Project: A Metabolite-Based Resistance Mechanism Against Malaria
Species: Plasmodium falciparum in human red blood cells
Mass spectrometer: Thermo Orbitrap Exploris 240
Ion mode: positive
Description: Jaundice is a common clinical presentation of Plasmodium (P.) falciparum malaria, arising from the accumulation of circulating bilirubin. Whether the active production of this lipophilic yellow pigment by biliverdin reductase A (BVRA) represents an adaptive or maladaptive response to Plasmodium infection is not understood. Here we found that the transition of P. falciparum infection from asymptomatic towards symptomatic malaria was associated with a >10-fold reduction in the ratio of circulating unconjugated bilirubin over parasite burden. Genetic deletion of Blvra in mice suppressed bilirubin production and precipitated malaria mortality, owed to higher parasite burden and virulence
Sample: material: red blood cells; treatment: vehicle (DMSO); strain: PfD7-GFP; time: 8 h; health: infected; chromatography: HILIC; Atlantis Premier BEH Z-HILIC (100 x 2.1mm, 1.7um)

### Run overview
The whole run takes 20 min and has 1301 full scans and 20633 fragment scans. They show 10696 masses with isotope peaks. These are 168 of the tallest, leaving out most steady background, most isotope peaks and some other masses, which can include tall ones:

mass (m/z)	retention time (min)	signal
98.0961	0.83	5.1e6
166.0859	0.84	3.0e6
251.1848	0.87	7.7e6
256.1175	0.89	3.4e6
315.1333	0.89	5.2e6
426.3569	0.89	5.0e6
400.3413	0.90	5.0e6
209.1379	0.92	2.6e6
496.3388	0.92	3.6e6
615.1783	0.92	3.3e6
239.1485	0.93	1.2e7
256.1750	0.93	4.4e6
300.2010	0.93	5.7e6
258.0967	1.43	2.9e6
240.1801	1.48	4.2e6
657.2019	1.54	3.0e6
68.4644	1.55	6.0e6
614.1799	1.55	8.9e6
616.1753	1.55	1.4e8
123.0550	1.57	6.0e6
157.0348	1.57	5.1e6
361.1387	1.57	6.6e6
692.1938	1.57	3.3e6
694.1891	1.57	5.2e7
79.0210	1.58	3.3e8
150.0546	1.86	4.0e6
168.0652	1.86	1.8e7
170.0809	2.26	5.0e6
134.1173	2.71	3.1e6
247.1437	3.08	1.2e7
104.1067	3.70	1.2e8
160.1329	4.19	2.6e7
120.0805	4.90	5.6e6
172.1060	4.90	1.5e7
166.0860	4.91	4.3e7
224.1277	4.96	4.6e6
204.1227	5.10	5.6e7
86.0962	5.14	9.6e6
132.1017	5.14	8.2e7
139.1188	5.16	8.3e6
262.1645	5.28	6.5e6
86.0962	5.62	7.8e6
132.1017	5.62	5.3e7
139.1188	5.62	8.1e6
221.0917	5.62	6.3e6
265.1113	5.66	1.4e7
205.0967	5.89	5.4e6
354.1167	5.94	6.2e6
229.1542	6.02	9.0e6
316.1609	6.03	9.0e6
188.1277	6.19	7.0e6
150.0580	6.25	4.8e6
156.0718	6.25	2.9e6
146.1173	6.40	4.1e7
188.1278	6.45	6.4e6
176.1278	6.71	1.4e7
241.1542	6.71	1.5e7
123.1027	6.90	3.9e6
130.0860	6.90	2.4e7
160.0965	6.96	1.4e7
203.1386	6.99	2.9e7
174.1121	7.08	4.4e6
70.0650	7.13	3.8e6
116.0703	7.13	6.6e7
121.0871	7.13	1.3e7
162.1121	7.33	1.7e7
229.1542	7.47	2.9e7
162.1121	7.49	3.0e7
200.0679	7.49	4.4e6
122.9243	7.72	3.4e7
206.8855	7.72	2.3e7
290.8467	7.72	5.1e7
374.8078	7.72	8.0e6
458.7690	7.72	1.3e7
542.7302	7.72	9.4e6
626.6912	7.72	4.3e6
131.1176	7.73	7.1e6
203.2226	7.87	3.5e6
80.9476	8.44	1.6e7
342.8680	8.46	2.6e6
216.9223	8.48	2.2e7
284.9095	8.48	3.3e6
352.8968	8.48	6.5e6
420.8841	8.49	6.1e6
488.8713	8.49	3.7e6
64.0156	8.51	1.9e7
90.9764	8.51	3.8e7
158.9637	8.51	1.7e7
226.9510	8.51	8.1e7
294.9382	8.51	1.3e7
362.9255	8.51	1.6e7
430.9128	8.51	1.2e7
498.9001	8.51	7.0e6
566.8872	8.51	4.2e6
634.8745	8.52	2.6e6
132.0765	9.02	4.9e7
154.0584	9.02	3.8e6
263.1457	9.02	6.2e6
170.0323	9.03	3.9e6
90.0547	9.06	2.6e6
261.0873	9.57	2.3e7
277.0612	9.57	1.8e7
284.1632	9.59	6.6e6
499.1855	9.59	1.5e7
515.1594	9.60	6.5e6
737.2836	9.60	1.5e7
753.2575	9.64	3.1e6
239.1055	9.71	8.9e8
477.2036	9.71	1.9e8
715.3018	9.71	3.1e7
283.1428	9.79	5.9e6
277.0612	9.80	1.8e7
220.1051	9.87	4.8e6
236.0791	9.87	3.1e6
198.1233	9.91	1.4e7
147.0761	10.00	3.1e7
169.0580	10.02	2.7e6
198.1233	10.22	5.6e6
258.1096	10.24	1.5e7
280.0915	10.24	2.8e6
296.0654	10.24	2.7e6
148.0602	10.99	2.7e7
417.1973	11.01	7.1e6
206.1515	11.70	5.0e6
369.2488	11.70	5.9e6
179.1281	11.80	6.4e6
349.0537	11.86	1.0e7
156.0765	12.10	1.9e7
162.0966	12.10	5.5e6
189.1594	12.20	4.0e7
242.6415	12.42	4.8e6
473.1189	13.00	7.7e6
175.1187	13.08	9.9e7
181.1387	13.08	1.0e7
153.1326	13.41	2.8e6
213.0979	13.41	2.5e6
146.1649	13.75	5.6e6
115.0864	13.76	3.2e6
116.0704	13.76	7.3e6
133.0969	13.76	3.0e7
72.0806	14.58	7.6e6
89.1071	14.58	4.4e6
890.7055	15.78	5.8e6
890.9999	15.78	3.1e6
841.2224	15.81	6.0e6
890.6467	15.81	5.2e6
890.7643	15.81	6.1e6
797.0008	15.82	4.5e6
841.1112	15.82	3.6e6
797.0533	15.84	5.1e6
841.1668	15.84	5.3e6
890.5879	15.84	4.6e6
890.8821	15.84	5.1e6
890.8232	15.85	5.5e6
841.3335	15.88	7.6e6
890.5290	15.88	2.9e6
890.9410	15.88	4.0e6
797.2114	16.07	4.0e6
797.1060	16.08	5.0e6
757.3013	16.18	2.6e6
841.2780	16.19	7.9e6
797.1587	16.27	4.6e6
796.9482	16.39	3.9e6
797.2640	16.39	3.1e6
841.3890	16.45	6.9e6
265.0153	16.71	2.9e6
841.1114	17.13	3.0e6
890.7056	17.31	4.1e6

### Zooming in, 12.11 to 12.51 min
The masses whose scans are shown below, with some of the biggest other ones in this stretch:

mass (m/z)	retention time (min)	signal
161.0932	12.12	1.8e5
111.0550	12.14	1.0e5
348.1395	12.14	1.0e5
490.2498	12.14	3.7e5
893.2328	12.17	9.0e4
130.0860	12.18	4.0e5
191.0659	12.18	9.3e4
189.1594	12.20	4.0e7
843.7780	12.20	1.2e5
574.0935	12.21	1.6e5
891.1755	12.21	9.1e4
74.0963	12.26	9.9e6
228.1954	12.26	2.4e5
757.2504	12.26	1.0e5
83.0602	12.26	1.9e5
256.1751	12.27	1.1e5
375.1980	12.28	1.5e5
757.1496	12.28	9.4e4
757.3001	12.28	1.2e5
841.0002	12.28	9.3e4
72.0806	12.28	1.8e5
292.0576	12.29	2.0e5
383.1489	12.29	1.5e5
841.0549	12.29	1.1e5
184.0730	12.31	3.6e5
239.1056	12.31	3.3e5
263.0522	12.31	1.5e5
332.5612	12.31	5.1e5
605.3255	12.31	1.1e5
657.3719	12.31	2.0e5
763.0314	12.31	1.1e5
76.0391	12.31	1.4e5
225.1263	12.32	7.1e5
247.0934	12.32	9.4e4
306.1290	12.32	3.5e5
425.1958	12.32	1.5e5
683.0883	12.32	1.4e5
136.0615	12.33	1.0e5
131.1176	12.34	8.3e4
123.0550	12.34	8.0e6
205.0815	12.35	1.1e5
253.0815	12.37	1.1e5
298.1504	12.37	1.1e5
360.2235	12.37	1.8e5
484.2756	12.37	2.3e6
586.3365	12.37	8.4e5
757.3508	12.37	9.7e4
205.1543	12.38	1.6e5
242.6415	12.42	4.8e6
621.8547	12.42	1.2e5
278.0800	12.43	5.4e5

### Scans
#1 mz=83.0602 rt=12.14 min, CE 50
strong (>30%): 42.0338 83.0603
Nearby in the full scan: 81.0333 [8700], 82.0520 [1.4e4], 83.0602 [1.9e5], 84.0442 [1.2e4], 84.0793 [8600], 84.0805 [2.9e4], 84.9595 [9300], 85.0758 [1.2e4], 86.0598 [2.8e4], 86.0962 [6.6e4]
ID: Ion formula C4H7N2+; adduct and structure open. This scan alone may not settle the call. Estimated probability 0.98.
Assigned peaks:
42.0338 = C2H4N+ (C2H3N lost)
83.0603 = precursor

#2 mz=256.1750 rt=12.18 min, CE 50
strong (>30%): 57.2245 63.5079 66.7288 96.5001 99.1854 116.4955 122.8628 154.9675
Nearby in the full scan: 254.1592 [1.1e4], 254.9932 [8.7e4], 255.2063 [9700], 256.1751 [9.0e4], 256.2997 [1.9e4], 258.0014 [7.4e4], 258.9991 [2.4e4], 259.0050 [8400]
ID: Ion formula probably C10H26NO6+. Another ion of the same compound would help confirm this. Much of the strong signal is not assigned to this ion.

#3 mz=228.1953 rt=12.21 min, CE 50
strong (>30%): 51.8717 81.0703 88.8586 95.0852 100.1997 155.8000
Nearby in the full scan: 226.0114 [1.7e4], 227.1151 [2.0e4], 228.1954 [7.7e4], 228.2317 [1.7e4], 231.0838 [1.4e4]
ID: Ion formula C13H26NO2+; adduct and structure open. Much of the strong signal is not assigned to this ion.

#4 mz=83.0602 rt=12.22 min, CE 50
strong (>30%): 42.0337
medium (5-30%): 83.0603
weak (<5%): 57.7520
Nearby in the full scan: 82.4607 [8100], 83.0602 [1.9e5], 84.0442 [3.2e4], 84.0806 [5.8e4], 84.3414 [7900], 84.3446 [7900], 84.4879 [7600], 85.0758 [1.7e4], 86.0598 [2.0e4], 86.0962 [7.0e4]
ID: Ion formula C4H7N2+; adduct and structure open. This scan alone may not settle the call. Estimated probability 0.98.
Assigned peaks:
42.0337 = C2H4N+ (C2H3N lost)
83.0603 = precursor

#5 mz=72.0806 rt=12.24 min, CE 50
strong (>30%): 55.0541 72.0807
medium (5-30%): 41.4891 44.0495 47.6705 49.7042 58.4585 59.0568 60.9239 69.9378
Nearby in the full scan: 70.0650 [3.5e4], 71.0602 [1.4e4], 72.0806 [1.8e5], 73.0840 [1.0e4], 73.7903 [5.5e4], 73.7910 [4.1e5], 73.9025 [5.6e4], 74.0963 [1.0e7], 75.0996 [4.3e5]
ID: Likely formula C4H9N ([M+H]+, ion C4H10N+).

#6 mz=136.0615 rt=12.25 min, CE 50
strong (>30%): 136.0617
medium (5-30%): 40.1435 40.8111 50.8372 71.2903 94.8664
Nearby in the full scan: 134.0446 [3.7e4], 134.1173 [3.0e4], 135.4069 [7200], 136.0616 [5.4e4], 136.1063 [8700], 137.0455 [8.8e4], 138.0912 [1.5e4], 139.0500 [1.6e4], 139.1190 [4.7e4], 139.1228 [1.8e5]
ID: Ion formula C5H6N5+; adduct and structure open. This scan alone may not settle the call.

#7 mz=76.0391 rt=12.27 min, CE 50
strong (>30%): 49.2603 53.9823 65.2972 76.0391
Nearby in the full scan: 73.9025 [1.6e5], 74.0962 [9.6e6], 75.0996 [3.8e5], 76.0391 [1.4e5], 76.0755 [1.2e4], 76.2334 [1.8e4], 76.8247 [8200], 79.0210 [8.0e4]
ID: Ion formula probably C2H6NO2+. This scan alone may not settle the call. Much of the strong signal is not assigned to this ion.

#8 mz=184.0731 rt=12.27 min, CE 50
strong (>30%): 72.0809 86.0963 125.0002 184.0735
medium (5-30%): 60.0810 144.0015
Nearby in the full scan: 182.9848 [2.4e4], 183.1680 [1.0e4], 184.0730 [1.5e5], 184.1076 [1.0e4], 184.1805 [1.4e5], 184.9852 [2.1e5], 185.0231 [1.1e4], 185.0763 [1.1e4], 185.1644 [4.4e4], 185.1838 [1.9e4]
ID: Best structure, with high confidence: Phosphocholine, C[N+](C)(C)CCOP(=O)([O-])O (C5H15NO4P, [M]+). Estimated probability 0.95.
Assigned peaks:
60.0810 = C3H10N+ protonated trimethylamine
72.0809 = C4H10N+
86.0963 = C5H12N+ (H3PO4 lost)
125.0002 = C2H6O4P+ (C3H9N lost)
184.0735 = precursor
Structure candidates for C5H14NO4P [M]+, most likely first:
Phosphocholine, C[N+](C)(C)CCOP(=O)([O-])O 0.95
other 0.05

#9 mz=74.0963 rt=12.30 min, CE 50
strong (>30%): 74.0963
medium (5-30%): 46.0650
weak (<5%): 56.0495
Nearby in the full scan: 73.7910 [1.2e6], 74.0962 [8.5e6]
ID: Ion formula C4H12N+; adduct and structure open. Estimated probability 1.00. Likely class: Organonitrogen compounds.
Assigned peaks:
46.0650 = C2H8N+ (C2H4 lost)
74.0963 = precursor

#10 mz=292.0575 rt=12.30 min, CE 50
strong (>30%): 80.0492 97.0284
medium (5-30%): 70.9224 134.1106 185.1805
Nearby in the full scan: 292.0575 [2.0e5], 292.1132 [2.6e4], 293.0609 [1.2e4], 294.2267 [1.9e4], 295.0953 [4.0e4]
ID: Ion formula probably C10H15NO7P+. Estimated probability 0.51.
Assigned peaks:
80.0492 = C5H6N+
97.0284 = C5H5O2+
Structure candidates for C10H15NO7P [M]+, most likely first:
O=P(O)(O)OCC1OC([n+]2ccccc2)C(O)C1O 0.10
other 0.90

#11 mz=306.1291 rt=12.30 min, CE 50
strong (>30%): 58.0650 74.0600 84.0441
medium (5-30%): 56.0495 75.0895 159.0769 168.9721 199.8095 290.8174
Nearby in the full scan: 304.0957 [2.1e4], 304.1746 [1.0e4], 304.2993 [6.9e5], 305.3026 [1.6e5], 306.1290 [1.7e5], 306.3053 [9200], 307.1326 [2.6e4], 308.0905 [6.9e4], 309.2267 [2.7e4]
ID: Likely formula C11H19N3O7 ([M+H]+, ion C11H20N3O7+). Estimated probability 0.96.
Assigned peaks:
56.0495 = C3H6N+
58.0650 = C3H8N+
74.0600 = C3H8NO+
84.0441 = C4H6NO+
159.0769 = C6H11N2O3+

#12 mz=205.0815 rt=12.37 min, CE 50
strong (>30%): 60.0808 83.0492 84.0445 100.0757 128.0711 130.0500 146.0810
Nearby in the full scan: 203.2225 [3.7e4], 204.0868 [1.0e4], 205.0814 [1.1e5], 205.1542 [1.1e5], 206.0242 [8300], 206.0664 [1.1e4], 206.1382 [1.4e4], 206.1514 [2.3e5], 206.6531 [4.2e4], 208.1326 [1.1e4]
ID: Ion formula probably C7H13N2O5+. Estimated probability 0.53. The spectrum may be mixed.
Assigned peaks:
60.0808 = C3H10N+
83.0492 = C5H7O+
84.0445 = C4H6NO+
100.0757 = C5H10NO+
128.0711 = C6H10NO2+ (CH3NO3 lost)
130.0500 = C5H8NO3+ (C2H5NO2 lost)
146.0810 = C6H12NO3+ (CHNO2 lost)
Structure candidates for C7H12N2O5 [M+H]+, most likely first:
glycyl-glutamate, NCC(=O)NC(CCC(=O)O)C(=O)O 0.46
other 0.54

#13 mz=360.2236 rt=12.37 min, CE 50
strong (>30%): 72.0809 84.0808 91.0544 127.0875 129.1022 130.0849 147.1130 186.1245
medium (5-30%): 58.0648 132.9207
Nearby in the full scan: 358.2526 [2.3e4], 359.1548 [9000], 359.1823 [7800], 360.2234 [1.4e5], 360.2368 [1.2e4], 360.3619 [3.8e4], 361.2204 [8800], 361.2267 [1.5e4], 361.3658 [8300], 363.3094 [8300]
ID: Likely formula C15H29N5O5 ([M+H]+, ion C15H30N5O5+). Estimated probability 0.94. Likely class: Polypeptides.
Assigned peaks:
58.0648 = C3H8N+
72.0809 = C4H10N+
84.0808 = C5H10N+
91.0544 = C7H7+
129.1022 = C6H13N2O+
147.1130 = C6H15N2O2+
Structure candidates for C15H29N5O5 [M+H]+, most likely first:
Asn-Val-Lys, CC(C)C(NC(=O)C(N)CC(N)=O)C(=O)NC(CCCCN)C(=O)O 0.52
other 0.48

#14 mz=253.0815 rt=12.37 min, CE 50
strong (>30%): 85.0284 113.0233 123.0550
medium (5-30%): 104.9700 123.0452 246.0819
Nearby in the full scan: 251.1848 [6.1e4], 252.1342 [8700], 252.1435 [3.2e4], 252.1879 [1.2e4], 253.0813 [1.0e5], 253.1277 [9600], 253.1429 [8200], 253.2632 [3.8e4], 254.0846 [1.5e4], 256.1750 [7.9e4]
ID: Ion formula C11H13N2O5+; adduct and structure open. Estimated probability 0.99.
Assigned peaks:
85.0284 = C4H5O2+
113.0233 = C5H5O3+
123.0550 = C6H7N2O+

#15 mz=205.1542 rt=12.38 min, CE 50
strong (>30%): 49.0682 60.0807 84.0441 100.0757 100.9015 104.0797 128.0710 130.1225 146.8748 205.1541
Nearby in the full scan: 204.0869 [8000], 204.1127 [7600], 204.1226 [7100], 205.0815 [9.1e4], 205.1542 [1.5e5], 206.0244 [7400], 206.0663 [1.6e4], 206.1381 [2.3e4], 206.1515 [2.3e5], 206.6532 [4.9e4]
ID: Ion formula C9H21N2O3+; adduct and structure open. Estimated probability 0.98.
Assigned peaks:
60.0807 = C3H10N+
84.0441 = C4H6NO+
100.0757 = C5H10NO+
128.0710 = C6H10NO2+
130.1225 = C7H16NO+ (C2H5NO2 lost)
205.1541 = precursor

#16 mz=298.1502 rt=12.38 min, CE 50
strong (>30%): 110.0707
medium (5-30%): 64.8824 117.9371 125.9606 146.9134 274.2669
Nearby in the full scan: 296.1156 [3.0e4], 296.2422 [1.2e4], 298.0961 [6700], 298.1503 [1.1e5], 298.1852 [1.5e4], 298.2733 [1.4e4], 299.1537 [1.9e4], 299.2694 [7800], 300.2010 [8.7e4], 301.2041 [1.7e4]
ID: Ion formula C12H20N5O4+; adduct and structure open. This scan alone may not settle the call. Much of the strong signal is not assigned to this ion.

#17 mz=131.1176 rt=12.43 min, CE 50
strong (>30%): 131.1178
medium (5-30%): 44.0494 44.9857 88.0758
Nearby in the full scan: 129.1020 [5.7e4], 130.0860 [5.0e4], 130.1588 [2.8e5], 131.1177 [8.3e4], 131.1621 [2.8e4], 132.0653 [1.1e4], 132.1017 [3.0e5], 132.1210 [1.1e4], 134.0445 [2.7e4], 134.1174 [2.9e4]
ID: Likely formula C6H14N2O ([M+H]+, ion C6H15N2O+). Estimated probability 0.77.
Assigned peaks:
44.0494 = C2H6N+ (C4H9NO lost)
88.0758 = C4H10NO+ (C2H5N lost)
131.1178 = precursor

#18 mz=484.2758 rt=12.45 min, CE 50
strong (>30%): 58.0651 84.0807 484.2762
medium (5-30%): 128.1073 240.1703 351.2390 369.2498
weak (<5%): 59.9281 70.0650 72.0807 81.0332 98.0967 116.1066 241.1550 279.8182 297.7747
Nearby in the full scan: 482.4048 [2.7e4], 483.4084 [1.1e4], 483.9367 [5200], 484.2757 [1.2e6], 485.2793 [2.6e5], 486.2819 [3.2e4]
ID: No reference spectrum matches. No formula scored well. Fragments with one fitting formula: 84.0807 C5H10N+, 70.0650 C4H8N+, 58.0651 C3H8N+. Often a marker: 84.0807 (lysine or pipecolate immonium); isomers are possible.

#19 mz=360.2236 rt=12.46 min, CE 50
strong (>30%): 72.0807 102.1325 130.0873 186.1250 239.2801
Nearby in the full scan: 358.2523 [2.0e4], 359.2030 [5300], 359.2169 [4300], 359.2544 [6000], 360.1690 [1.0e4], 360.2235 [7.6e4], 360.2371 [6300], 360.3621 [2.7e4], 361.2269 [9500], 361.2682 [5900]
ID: Ion formula C15H30N5O5+; adduct and structure open. This scan alone may not settle the call.

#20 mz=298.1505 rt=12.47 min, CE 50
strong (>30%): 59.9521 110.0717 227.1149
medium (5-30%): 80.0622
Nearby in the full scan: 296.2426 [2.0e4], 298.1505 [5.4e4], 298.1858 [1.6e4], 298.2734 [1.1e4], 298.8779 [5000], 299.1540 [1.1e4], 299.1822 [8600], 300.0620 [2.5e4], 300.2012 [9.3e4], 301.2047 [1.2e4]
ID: Likely formula C12H19N5O4 ([M+H]+, ion C12H20N5O4+). This scan alone may not settle the call. Estimated probability 0.77.
Assigned peaks:
110.0717 = C5H8N3+

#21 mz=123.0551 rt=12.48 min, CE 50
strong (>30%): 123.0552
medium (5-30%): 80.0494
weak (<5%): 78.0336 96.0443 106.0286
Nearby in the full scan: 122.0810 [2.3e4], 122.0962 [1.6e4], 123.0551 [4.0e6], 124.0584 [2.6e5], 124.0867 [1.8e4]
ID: Likely Nicotinamide, NC(=O)c1cccnc1 (C6H6N2O, [M+H]+). Estimated probability 0.71. Likely class: Pyridines and derivatives.
Assigned peaks:
78.0336 = C5H4N+ (CH3NO lost)
80.0494 = C5H6N+ (HNCO lost)
96.0443 = C5H6NO+ (HCN lost)
106.0286 = C6H4NO+ (NH3 lost)
123.0552 = precursor
Structure candidates for C6H6N2O [M+H]+, most likely first:
Nicotinamide, NC(=O)c1cccnc1 0.71
other 0.29

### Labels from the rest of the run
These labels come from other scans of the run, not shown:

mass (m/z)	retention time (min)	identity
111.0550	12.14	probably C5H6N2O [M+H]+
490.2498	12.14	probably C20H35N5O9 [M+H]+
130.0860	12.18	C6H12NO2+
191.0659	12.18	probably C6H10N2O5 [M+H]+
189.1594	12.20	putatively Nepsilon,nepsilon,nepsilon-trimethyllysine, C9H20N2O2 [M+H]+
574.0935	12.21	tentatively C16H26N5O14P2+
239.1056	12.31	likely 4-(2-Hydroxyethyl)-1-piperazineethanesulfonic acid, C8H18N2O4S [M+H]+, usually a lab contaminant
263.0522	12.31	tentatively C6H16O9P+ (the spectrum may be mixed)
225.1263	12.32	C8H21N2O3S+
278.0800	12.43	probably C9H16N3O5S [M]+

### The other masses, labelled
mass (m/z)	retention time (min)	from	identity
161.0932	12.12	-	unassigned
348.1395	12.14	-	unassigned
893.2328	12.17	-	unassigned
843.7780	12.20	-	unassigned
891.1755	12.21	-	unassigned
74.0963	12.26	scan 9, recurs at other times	C4H12N+ (perhaps background, or a peak's tail)
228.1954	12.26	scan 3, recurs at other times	probably C13H26NO2+ (the spectrum may be mixed) (perhaps background, or a peak's tail)
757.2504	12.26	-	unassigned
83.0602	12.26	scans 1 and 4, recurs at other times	probably C4H7N2+ (perhaps background, or a peak's tail)
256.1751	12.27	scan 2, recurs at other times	tentatively C10H26NO6+ (the spectrum may be mixed) (perhaps background, or a peak's tail)
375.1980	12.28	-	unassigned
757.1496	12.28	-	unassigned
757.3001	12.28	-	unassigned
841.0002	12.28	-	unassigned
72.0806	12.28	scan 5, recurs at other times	probably C4H9N [M+H]+ (perhaps background, or a peak's tail)
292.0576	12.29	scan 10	tentatively C10H15NO7P+
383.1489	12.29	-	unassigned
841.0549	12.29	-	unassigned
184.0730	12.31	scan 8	Phosphocholine, C5H15NO4P [M]+
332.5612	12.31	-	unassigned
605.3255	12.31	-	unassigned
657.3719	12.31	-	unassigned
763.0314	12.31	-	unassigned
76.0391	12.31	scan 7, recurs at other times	tentatively C2H6NO2+ (the spectrum may be mixed) (perhaps background, or a peak's tail)
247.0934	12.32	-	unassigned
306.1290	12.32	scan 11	probably C11H19N3O7 [M+H]+
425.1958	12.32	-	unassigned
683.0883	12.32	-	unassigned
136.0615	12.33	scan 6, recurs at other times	probably C5H6N5+ (perhaps background, or a peak's tail)
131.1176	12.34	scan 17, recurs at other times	probably C6H14N2O [M+H]+ (perhaps background, or a peak's tail)
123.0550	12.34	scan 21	likely Nicotinamide, C6H6N2O [M+H]+
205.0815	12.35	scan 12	tentatively C7H13N2O5+ (the spectrum may be mixed)
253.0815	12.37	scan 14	C11H13N2O5+
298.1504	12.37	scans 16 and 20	probably C12H19N5O4 [M+H]+
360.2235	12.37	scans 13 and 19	probably C15H29N5O5 [M+H]+
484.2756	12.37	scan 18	unassigned
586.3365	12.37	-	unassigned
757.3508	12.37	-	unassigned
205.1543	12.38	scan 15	C9H21N2O3+
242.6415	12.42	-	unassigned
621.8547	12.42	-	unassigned